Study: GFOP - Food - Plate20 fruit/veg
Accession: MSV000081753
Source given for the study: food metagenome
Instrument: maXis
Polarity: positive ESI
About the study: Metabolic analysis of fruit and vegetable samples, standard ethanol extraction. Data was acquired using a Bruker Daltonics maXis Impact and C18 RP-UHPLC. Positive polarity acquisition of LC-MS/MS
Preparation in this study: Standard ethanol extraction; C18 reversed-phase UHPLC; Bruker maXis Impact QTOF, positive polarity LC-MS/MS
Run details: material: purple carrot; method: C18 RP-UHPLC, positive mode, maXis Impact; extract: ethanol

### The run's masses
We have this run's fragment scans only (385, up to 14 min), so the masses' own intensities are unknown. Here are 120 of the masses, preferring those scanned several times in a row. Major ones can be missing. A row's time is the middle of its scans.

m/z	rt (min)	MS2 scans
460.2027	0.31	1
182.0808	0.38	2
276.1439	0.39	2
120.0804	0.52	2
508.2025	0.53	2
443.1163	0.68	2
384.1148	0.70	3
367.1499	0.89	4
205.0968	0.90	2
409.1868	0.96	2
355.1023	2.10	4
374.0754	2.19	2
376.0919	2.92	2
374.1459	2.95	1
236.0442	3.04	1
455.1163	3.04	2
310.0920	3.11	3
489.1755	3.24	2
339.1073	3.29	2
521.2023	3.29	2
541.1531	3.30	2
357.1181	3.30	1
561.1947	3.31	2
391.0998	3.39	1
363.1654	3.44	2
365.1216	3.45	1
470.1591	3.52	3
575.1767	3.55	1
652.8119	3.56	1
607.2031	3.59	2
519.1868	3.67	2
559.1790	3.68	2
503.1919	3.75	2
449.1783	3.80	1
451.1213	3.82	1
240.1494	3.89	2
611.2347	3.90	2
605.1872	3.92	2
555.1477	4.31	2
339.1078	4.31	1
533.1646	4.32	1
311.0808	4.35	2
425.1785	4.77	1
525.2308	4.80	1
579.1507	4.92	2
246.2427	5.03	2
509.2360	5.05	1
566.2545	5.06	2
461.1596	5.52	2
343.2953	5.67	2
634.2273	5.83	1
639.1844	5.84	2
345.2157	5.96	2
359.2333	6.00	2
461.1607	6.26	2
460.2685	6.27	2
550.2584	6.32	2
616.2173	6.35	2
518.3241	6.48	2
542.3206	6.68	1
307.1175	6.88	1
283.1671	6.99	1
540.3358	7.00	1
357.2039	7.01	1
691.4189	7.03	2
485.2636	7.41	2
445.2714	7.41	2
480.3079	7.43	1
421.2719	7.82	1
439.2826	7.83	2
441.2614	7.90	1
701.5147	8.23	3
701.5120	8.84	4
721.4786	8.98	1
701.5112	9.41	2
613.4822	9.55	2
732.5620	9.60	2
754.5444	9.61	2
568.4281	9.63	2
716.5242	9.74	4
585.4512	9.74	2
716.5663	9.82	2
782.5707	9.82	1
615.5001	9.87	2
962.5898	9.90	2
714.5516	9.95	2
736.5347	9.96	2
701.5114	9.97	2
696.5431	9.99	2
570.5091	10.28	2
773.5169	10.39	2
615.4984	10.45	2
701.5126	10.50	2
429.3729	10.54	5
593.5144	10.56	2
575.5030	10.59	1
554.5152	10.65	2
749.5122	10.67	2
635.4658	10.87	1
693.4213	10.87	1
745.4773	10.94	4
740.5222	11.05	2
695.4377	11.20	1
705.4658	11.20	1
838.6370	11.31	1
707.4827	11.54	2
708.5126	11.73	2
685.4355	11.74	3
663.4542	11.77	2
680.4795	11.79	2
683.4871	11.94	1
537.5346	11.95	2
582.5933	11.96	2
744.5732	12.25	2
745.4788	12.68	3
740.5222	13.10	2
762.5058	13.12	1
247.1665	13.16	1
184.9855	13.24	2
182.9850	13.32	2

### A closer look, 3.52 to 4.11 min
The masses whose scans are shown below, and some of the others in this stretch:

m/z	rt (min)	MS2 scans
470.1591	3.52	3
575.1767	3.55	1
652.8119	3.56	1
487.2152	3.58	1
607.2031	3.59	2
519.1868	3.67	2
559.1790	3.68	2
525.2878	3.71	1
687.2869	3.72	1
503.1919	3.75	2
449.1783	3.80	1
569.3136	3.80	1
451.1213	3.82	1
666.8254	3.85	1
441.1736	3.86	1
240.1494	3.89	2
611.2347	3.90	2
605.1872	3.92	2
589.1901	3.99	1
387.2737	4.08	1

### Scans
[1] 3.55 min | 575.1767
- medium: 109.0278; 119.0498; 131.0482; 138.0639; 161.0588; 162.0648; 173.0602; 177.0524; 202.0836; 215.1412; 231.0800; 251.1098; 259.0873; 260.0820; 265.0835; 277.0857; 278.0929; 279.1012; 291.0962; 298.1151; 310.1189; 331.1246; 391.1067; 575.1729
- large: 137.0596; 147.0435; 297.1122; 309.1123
The ion is C28H31O13+.
Peak formulas, by exact mass: 575.1729 = C28H31O13+ precursor; 309.1123 = C19H17O4+; 297.1122 = C18H17O4+; 279.1012 = C18H15O3+; 277.0857 = C18H13O3+; 231.0800 = C17H11O+; 173.0602 = C11H9O2+; 161.0588 = C10H9O2+; 147.0435 = C9H7O2+; 137.0596 = C8H9O2+; 131.0482 = C9H7O+; 119.0498 = C8H7O+; 109.0278 = C6H5O2+

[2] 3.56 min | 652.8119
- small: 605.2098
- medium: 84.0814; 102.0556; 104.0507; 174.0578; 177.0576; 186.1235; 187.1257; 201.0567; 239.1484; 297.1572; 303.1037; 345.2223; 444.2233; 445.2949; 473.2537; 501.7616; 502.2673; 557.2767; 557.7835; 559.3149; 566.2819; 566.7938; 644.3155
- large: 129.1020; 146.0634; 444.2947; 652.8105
Small ions: 102.0556 C4H8NO2+, 84.0814 C5H10N+. Formula: undetermined. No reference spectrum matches.

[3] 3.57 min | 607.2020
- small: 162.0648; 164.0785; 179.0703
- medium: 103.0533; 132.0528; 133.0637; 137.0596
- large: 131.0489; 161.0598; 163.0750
The ion is C29H35O14+.
Peak formulas, by exact mass: 163.0750 = C10H11O2+; 161.0598 = C10H9O2+; 137.0596 = C8H9O2+; 133.0637 = C9H9O+; 131.0489 = C9H7O+; 103.0533 = C8H7+

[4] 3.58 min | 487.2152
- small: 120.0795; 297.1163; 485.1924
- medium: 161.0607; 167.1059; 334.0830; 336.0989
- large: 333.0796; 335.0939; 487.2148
Likely formula C21H36O11 ([M+Na]+, ion C21H36NaO11+).
Chance of each structure for C21H36O11 [M+Na]+: C=CC(C)(CCC=C(C)CO)OC1OC(COC2OCC(O)C(O)C2O)C(O)C(O)C1O, p=0.14; C=CC(C)(CCC=C(C)CO)OC1OC(COC2OCC(O)(CO)C2O)C(O)C(O)C1O, p=0.05; none of these, p=0.81
Peak formulas, by exact mass: 487.2148 = C21H36NaO11+ precursor; 335.0939 = C11H20NaO10+; 297.1163 = C11H21O9+; 167.1059 = C10H15O2+

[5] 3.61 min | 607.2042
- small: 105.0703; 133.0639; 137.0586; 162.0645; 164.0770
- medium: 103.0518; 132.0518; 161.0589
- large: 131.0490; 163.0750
The ion is C29H35O14+.
Peak formulas, by exact mass: 163.0750 = C10H11O2+; 161.0589 = C10H9O2+; 133.0639 = C9H9O+; 131.0490 = C9H7O+

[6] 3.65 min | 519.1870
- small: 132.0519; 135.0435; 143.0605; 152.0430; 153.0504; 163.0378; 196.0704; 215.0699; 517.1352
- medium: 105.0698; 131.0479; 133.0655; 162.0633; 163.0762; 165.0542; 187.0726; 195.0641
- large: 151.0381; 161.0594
The ion is C26H31O11+.
Peak formulas, by exact mass: 195.0641 = C10H11O4+; 165.0542 = C9H9O3+; 163.0762 = C10H11O2+; 161.0594 = C10H9O2+; 151.0381 = C8H7O3+; 133.0655 = C9H9O+; 105.0698 = C8H9+

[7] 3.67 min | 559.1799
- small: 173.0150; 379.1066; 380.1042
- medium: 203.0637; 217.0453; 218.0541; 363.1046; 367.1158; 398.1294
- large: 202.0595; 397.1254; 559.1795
Likely formula C26H32O12 ([M+Na]+, ion C26H32NaO12+).
Chance of each structure for C26H32O12 [M+Na]+: COc1cc(C=CCO)ccc1OC(CO)C(=O)c1ccc(OC2OC(CO)C(O)C(O)C2O)c(OC)c1 (in silico), p=0.11; none of these, p=0.89
Peak formulas, by exact mass: 559.1795 = C26H32NaO12+ precursor; 397.1254 = C20H22NaO7+; 363.1046 = C16H20NaO8+; 202.0595 = C10H11NaO3+•

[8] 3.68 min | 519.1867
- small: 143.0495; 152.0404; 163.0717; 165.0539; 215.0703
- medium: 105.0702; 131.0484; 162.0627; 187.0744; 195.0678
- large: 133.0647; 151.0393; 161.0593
The ion is C26H31O11+.
Peak formulas, by exact mass: 215.0703 = C13H11O3+; 187.0744 = C12H11O2+; 165.0539 = C9H9O3+; 161.0593 = C10H9O2+; 151.0393 = C8H7O3+; 133.0647 = C9H9O+; 131.0484 = C9H7O+; 105.0702 = C8H9+

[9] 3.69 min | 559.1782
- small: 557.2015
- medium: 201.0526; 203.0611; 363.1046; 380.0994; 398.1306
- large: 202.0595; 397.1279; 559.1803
Likely formula C26H32O12 ([M+Na]+, ion C26H32NaO12+).
Chance of each structure for C26H32O12 [M+Na]+: COc1cc(C=CCO)ccc1OC(CO)C(=O)c1ccc(OC2OC(CO)C(O)C(O)C2O)c(OC)c1 (in silico), p=0.11; none of these, p=0.89
Peak formulas, by exact mass: 559.1803 = C26H32NaO12+ precursor; 363.1046 = C16H20NaO8+; 202.0595 = C10H11NaO3+•; 201.0526 = C10H10NaO3+

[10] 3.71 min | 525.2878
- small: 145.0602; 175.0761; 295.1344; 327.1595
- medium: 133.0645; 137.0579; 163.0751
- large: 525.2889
[M+Na]+ of C22H46O12, probably undecaethylene glycol, OCCOCCOCCOCCOCCOCCOCCOCCOCCOCCOCCO. This ion alone may not settle the call.
Peak formulas, by exact mass: 525.2889 = C22H46NaO12+ precursor; 175.0761 = C11H11O2+; 163.0751 = C10H11O2+; 133.0645 = C9H9O+

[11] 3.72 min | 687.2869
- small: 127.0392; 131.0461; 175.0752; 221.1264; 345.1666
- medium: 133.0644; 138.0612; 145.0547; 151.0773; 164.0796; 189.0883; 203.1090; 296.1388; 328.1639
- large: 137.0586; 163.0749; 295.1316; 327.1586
[M+H]+, C32H46O16, COc1cc(CC(COC2OC(CO)C(O)C(O)C2O)C(COC2OC(CO)C(O)C(O)C2O)Cc2ccc(O)c(OC)c2)ccc1O, Secoisolariciresinol diglucoside [level 2] Regioisomers cannot be ruled out by MS2.
Peak formulas, by exact mass: 327.1586 = C20H23O4+; 295.1316 = C19H19O3+; 163.0749 = C10H11O2+; 137.0586 = C8H9O2+; 133.0644 = C9H9O+; 127.0392 = C6H7O3+

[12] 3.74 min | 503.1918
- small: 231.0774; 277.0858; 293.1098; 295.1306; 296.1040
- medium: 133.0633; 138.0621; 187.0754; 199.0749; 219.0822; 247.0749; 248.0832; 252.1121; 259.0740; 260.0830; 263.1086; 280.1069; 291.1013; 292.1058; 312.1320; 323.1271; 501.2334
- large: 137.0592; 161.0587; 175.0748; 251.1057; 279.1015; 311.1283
[M+H-H2O]+, C26H32O11, COc1cc(C2Oc3c(OC)cc(C=CCO)cc3C2CO)ccc1OC1OC(CO)C(O)C(O)C1O, Dehydrodiconiferyl alcohol 4-O-beta-D-glucopyranoside [level 2] Isomers are not excluded.
Peak formulas, by exact mass: 323.1271 = C20H19O4+; 311.1283 = C19H19O4+; 291.1013 = C19H15O3+; 279.1015 = C18H15O3+; 277.0858 = C18H13O3+; 259.0740 = C18H11O2+; 251.1057 = C17H15O2+; 247.0749 = C17H11O2+; 199.0749 = C13H11O2+; 187.0754 = C12H11O2+; 175.0748 = C11H11O2+; 161.0587 = C10H9O2+; 137.0592 = C8H9O2+

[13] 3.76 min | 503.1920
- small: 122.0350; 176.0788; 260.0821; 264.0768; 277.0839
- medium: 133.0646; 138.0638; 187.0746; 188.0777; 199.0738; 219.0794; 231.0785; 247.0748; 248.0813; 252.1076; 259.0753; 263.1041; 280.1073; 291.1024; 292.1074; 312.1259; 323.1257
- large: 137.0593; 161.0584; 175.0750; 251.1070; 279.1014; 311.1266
Putatively Dehydrodiconiferyl alcohol 4-O-beta-D-glucopyranoside (C26H32O11, [M+H-H2O]+): COc1cc(C2Oc3c(OC)cc(C=CCO)cc3C2CO)ccc1OC1OC(CO)C(O)C(O)C1O Stereochemistry is not determined.
Peak formulas, by exact mass: 323.1257 = C20H19O4+; 311.1266 = C19H19O4+; 291.1024 = C19H15O3+; 279.1014 = C18H15O3+; 259.0753 = C18H11O2+; 251.1070 = C17H15O2+; 247.0748 = C17H11O2+; 219.0794 = C16H11O+; 187.0746 = C12H11O2+; 175.0750 = C11H11O2+; 137.0593 = C8H9O2+; 133.0646 = C9H9O+

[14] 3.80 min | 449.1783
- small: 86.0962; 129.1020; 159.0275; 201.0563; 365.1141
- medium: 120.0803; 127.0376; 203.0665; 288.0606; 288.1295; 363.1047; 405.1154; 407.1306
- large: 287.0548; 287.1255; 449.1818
Likely formula C21H30O9 ([M+Na]+, ion C21H30NaO9+).
Peak formulas, by exact mass: 449.1818 = C21H30NaO9+ precursor; 407.1306 = C18H24NaO9+ (loss of C3H6); 405.1154 = C18H22NaO9+ (loss of C3H8); 363.1047 = C16H20NaO8+ (loss of C5H10O); 287.1255 = C15H20NaO4+; 203.0665 = C10H12NaO3+

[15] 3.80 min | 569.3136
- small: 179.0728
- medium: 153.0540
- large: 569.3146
[M+Na]+ of C24H50O13, probably dodecaethylene glycol, OCCOCCOCCOCCOCCOCCOCCOCCOCCOCCOCCOCCO. Class: Organooxygen compounds. This ion alone may not settle the call.
Peak formulas, by exact mass: 569.3146 = C24H50NaO13+ precursor; 153.0540 = C8H9O3+

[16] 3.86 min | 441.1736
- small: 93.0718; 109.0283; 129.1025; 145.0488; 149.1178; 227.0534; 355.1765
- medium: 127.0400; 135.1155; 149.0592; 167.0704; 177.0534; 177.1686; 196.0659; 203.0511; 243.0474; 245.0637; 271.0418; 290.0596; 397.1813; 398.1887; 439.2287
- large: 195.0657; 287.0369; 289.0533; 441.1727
Best ion formula, uncertain: C19H30NaO10+.
Peak formulas, by exact mass: 441.1727 = C19H30NaO10+ precursor; 397.1813 = C18H30NaO8+ (loss of CO2); 289.0533 = C9H14NaO9+; 287.0369 = C9H12NaO9+; 271.0418 = C9H12NaO8+; 245.0637 = C8H14NaO7+; 243.0474 = C8H12NaO7+; 227.0534 = C8H12NaO6+; 195.0657 = C10H11O4+; 177.0534 = C10H9O3+; 167.0704 = C9H11O3+; 149.1178 = C7H17O3+; 149.0592 = C9H9O2+; 145.0488 = C6H9O4+; 109.0283 = C6H5O2+

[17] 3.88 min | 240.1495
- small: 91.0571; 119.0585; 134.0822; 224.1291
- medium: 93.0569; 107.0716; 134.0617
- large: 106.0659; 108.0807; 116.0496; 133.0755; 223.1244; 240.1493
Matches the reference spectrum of Ditolylguanidine. Formula C15H17N3, ion [M+H]+, structure Cc1ccccc1N=C(N)Nc1ccccc1C.
Peak formulas, by exact mass: 240.1493 = C15H18N3+ precursor; 133.0755 = C8H9N2+ (piece *C(N)=Nc1ccccc1C); 116.0496 = C8H6N+; 108.0807 = C7H10N+ (piece *Nc1ccccc1C); 106.0659 = C7H8N+ (piece *Nc1ccccc1C)

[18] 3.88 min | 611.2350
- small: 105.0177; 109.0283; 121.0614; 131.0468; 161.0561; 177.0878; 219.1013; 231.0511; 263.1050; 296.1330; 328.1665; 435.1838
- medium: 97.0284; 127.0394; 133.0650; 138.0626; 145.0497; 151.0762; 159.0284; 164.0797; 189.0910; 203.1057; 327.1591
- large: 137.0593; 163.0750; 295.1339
Likely formula C29H38O14 ([M+H]+, ion C29H39O14+).
Chance of each structure for C29H38O14 [M+H]+: COc1cc(CC(CO)C(COC2OC(COC(=O)CC(=O)O)C(O)C(O)C2O)Cc2ccc(O)c(OC)c2)ccc1O (in silico), p=0.18; none of these, p=0.82
Peak formulas, by exact mass: 327.1591 = C20H23O4+; 295.1339 = C19H19O3+; 263.1050 = C18H15O2+; 231.0511 = C9H11O7+; 203.1057 = C13H15O2+; 189.0910 = C12H13O2+; 163.0750 = C10H11O2+; 159.0284 = C6H7O5+; 151.0762 = C9H11O2+; 145.0497 = C6H9O4+; 137.0593 = C8H9O2+; 133.0650 = C9H9O+; 127.0394 = C6H7O3+; 109.0283 = C6H5O2+; 105.0177 = C3H5O4+; 97.0284 = C5H5O2+

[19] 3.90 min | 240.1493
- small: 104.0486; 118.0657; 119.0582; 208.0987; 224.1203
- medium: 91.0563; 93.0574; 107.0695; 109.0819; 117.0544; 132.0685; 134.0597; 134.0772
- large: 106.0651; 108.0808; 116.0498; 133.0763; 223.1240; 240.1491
Ditolylguanidine, C15H17N3, [M+H]+, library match (level 2). SMILES Cc1ccccc1N=C(N)Nc1ccccc1C.
Peak formulas, by exact mass: 240.1491 = C15H18N3+ precursor; 223.1240 = C15H15N2+ (loss of NH3); 133.0763 = C8H9N2+ (piece *C(N)=Nc1ccccc1C); 118.0657 = C8H8N+; 116.0498 = C8H6N+; 108.0808 = C7H10N+ (piece *Nc1ccccc1C); 106.0651 = C7H8N+ (piece *Nc1ccccc1C); 104.0486 = C7H6N+; 93.0574 = C6H7N+•

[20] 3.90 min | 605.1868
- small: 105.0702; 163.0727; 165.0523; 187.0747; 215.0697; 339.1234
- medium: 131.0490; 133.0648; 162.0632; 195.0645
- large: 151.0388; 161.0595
Best ion formula, uncertain: C29H33O14+.
Peak formulas, by exact mass: 195.0645 = C10H11O4+; 187.0747 = C12H11O2+; 161.0595 = C10H9O2+; 151.0388 = C8H7O3+; 133.0648 = C9H9O+; 131.0490 = C9H7O+

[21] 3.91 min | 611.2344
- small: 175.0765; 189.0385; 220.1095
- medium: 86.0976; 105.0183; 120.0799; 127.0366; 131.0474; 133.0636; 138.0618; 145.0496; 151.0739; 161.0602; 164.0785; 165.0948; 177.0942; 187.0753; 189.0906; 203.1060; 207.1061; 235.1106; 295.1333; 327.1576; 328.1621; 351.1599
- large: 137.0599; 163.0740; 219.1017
Likely formula C29H38O14 ([M+H]+, ion C29H39O14+).
Chance of each structure for C29H38O14 [M+H]+: COc1cc(CC(CO)C(COC2OC(COC(=O)CC(=O)O)C(O)C(O)C2O)Cc2ccc(O)c(OC)c2)ccc1O (in silico), p=0.18; none of these, p=0.82
Peak formulas, by exact mass: 351.1599 = C22H23O4+; 327.1576 = C20H23O4+; 295.1333 = C19H19O3+; 235.1106 = C17H15O+; 219.1017 = C13H15O3+; 203.1060 = C13H15O2+; 189.0906 = C12H13O2+; 189.0385 = C7H9O6+; 187.0753 = C12H11O2+; 161.0602 = C10H9O2+; 145.0496 = C6H9O4+; 137.0599 = C8H9O2+; 105.0183 = C3H5O4+

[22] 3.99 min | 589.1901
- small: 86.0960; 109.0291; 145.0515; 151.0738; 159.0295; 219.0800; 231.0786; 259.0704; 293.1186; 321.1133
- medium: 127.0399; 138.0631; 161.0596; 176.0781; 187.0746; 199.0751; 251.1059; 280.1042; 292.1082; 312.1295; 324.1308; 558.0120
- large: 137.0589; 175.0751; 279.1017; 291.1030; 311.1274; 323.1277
The ion is C29H33O13+.
Peak formulas, by exact mass: 323.1277 = C20H19O4+; 311.1274 = C19H19O4+; 293.1186 = C19H17O3+; 291.1030 = C19H15O3+; 279.1017 = C18H15O3+; 251.1059 = C17H15O2+; 219.0800 = C16H11O+; 199.0751 = C13H11O2+; 187.0746 = C12H11O2+; 175.0751 = C11H11O2+; 161.0596 = C10H9O2+; 137.0589 = C8H9O2+

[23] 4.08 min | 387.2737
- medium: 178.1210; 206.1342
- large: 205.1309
The ion is C20H36N4NaO2+.
Peak formulas, by exact mass: 205.1309 = C10H18N2NaO+

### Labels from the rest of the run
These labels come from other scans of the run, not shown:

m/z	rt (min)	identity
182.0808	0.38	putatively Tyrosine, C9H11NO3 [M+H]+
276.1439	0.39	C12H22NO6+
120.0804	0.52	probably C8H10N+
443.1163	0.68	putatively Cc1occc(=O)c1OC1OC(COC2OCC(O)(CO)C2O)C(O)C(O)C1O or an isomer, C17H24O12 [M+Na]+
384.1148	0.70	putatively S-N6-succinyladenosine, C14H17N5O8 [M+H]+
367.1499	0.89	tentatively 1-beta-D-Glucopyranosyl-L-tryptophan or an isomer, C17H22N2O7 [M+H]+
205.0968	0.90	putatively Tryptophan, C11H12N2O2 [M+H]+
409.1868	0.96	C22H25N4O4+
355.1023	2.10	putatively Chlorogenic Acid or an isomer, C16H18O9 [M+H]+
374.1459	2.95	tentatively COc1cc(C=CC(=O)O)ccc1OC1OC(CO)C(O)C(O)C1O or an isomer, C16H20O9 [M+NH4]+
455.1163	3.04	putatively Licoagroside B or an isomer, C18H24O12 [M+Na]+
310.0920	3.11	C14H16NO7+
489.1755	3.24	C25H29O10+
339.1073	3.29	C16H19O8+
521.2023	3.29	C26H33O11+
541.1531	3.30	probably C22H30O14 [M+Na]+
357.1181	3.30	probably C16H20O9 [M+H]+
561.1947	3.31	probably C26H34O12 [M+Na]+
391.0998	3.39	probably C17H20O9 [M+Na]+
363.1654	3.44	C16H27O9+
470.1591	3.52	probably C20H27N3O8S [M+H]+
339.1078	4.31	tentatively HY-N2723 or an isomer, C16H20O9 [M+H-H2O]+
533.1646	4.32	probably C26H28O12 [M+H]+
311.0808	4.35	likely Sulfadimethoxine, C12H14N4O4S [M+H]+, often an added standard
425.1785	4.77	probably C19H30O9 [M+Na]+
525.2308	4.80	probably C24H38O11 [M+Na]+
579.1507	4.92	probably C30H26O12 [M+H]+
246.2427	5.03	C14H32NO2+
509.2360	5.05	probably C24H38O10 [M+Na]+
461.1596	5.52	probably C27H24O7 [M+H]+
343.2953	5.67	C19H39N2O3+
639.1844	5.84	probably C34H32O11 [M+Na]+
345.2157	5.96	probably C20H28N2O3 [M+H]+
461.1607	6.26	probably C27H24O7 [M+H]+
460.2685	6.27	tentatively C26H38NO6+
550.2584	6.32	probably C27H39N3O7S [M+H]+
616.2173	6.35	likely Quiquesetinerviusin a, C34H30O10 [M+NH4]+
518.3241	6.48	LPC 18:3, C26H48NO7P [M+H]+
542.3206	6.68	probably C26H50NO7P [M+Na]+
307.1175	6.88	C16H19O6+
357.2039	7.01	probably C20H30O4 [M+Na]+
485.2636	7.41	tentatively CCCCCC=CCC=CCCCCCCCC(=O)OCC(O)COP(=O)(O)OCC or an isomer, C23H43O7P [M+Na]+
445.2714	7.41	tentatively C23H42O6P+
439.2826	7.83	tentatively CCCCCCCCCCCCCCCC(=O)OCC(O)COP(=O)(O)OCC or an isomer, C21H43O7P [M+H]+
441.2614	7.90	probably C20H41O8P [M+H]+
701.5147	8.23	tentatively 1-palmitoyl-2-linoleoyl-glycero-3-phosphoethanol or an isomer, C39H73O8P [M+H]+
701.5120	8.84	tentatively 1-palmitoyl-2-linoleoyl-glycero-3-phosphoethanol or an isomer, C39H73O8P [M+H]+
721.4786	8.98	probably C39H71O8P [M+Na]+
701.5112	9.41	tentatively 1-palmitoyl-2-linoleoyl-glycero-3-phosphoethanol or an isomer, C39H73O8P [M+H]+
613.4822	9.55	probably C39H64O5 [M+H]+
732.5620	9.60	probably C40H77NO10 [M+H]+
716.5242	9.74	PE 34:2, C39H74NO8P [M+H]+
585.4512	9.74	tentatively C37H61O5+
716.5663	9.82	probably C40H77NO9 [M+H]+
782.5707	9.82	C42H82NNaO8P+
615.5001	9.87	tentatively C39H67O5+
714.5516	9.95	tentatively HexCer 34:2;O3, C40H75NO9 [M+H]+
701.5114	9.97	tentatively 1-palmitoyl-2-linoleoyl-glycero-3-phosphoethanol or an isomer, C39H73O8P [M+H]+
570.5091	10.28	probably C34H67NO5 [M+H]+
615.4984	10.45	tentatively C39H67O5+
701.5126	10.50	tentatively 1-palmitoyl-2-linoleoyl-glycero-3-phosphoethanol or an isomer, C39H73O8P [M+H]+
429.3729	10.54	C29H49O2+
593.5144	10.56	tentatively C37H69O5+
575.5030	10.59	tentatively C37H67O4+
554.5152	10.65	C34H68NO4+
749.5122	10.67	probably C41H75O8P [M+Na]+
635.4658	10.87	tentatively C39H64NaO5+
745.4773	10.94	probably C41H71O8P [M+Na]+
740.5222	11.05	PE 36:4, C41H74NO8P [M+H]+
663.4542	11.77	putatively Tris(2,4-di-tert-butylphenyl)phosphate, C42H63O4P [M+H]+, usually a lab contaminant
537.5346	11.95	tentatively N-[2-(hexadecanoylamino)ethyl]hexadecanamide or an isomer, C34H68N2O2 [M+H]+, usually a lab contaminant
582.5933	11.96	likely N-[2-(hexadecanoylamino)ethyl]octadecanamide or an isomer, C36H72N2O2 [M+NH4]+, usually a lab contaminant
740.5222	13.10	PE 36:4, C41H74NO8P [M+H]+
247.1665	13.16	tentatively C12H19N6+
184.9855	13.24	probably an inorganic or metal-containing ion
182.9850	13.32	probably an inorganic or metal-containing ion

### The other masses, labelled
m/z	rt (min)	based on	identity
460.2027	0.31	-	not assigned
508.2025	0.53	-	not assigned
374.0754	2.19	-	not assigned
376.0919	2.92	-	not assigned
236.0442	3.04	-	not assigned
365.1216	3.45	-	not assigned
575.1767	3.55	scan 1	C28H31O13+
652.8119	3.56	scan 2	not assigned
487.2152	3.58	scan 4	probably C21H36O11 [M+Na]+
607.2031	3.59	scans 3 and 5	C29H35O14+
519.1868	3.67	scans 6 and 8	C26H31O11+
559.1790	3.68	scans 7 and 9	probably C26H32O12 [M+Na]+
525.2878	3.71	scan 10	likely undecaethylene glycol, C22H46O12 [M+Na]+, usually a lab contaminant
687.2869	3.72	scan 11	putatively Secoisolariciresinol diglucoside or an isomer, C32H46O16 [M+H]+
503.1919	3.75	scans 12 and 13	putatively Dehydrodiconiferyl alcohol 4-O-beta-D-glucopyranoside or an isomer, C26H32O11 [M+H-H2O]+
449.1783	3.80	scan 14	probably C21H30O9 [M+Na]+
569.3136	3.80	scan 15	likely dodecaethylene glycol, C24H50O13 [M+Na]+, usually a lab contaminant
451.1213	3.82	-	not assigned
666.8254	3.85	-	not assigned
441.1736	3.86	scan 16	tentatively C19H30NaO10+
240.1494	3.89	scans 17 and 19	putatively Ditolylguanidine, C15H17N3 [M+H]+, usually a lab contaminant
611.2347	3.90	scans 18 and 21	probably C29H38O14 [M+H]+
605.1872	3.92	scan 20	tentatively C29H33O14+
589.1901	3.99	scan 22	C29H33O13+
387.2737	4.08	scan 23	C20H36N4NaO2+
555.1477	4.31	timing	probably [M+Na]+ of the molecule that gives 533.1646 (C26H28O12)
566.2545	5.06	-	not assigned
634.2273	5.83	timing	probably [M+NH4]+ of the molecule that gives 639.1844 (C34H32O11)
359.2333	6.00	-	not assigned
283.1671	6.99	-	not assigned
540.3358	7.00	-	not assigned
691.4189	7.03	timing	probably [2M+Na]+ of the molecule that gives 357.2039 (C20H30O4)
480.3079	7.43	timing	probably [M+NH4]+ of the molecule that gives 485.2636 (tentatively CCCCCC=CCC=CCCCCCCCC(=O)OCC(O)COP(=O)(O)OCC or an isomer)
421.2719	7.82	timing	probably [M+H-H2O]+ of the molecule that gives 439.2826 (tentatively CCCCCCCCCCCCCCCC(=O)OCC(O)COP(=O)(O)OCC or an isomer)
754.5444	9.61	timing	probably [M+Na]+ of the molecule that gives 732.5620 (C40H77NO10)
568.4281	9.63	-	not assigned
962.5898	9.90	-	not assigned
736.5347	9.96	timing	probably [M+Na]+ of the molecule that gives 714.5516 (tentatively HexCer 34:2;O3)
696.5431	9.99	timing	probably [M+H-H2O]+ of the molecule that gives 714.5516 (tentatively HexCer 34:2;O3)
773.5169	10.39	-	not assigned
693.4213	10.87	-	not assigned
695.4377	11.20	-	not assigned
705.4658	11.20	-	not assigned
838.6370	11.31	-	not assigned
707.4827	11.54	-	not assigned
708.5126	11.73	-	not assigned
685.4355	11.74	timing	probably [M+Na]+ of the molecule that gives 663.4542 (putatively Tris(2,4-di-tert-butylphenyl)phosphate), usually a lab contaminant
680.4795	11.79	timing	probably [M+NH4]+ of the molecule that gives 663.4542 (putatively Tris(2,4-di-tert-butylphenyl)phosphate), usually a lab contaminant
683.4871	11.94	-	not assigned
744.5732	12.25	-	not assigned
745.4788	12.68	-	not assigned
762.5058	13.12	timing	probably [M+Na]+ of the molecule that gives 740.5222 (PE 36:4)

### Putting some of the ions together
- At 4.32 min, 2 masses probably come from one molecule, C26H28O12: 533.1646 [M+H]+ and 555.1477 [M+Na]+.
- At 5.84 min, 2 masses probably come from one molecule, C34H32O11: 639.1844 [M+Na]+ and 634.2273 [M+NH4]+.
- At 7.01 min, 2 masses probably come from one molecule, C20H30O4: 357.2039 [M+Na]+ and 691.4189 [2M+Na]+.
- At 7.41 min, 2 masses probably come from one molecule, tentatively CCCCCC=CCC=CCCCCCCCC(=O)OCC(O)COP(=O)(O)OCC or an isomer (C23H43O7P): 485.2636 [M+Na]+ and 480.3079 [M+NH4]+.
- At 7.83 min, 2 masses probably come from one molecule, tentatively CCCCCCCCCCCCCCCC(=O)OCC(O)COP(=O)(O)OCC or an isomer (C21H43O7P): 439.2826 [M+H]+ and 421.2719 [M+H-H2O]+.
- At 9.60 min, 2 masses probably come from one molecule, C40H77NO10: 732.5620 [M+H]+ and 754.5444 [M+Na]+.
- At 9.95 min, 3 masses probably come from one molecule, tentatively HexCer 34:2;O3 (C40H75NO9): 714.5516 [M+H]+, 736.5347 [M+Na]+ and 696.5431 [M+H-H2O]+.
- At 11.77 min, 3 masses probably come from one molecule, putatively Tris(2,4-di-tert-butylphenyl)phosphate (C42H63O4P), usually a lab contaminant: 663.4542 [M+H]+, 685.4355 [M+Na]+ and 680.4795 [M+NH4]+.
- At 13.10 min, 2 masses probably come from one molecule, PE 36:4 (C41H74NO8P): 740.5222 [M+H]+ and 762.5058 [M+Na]+.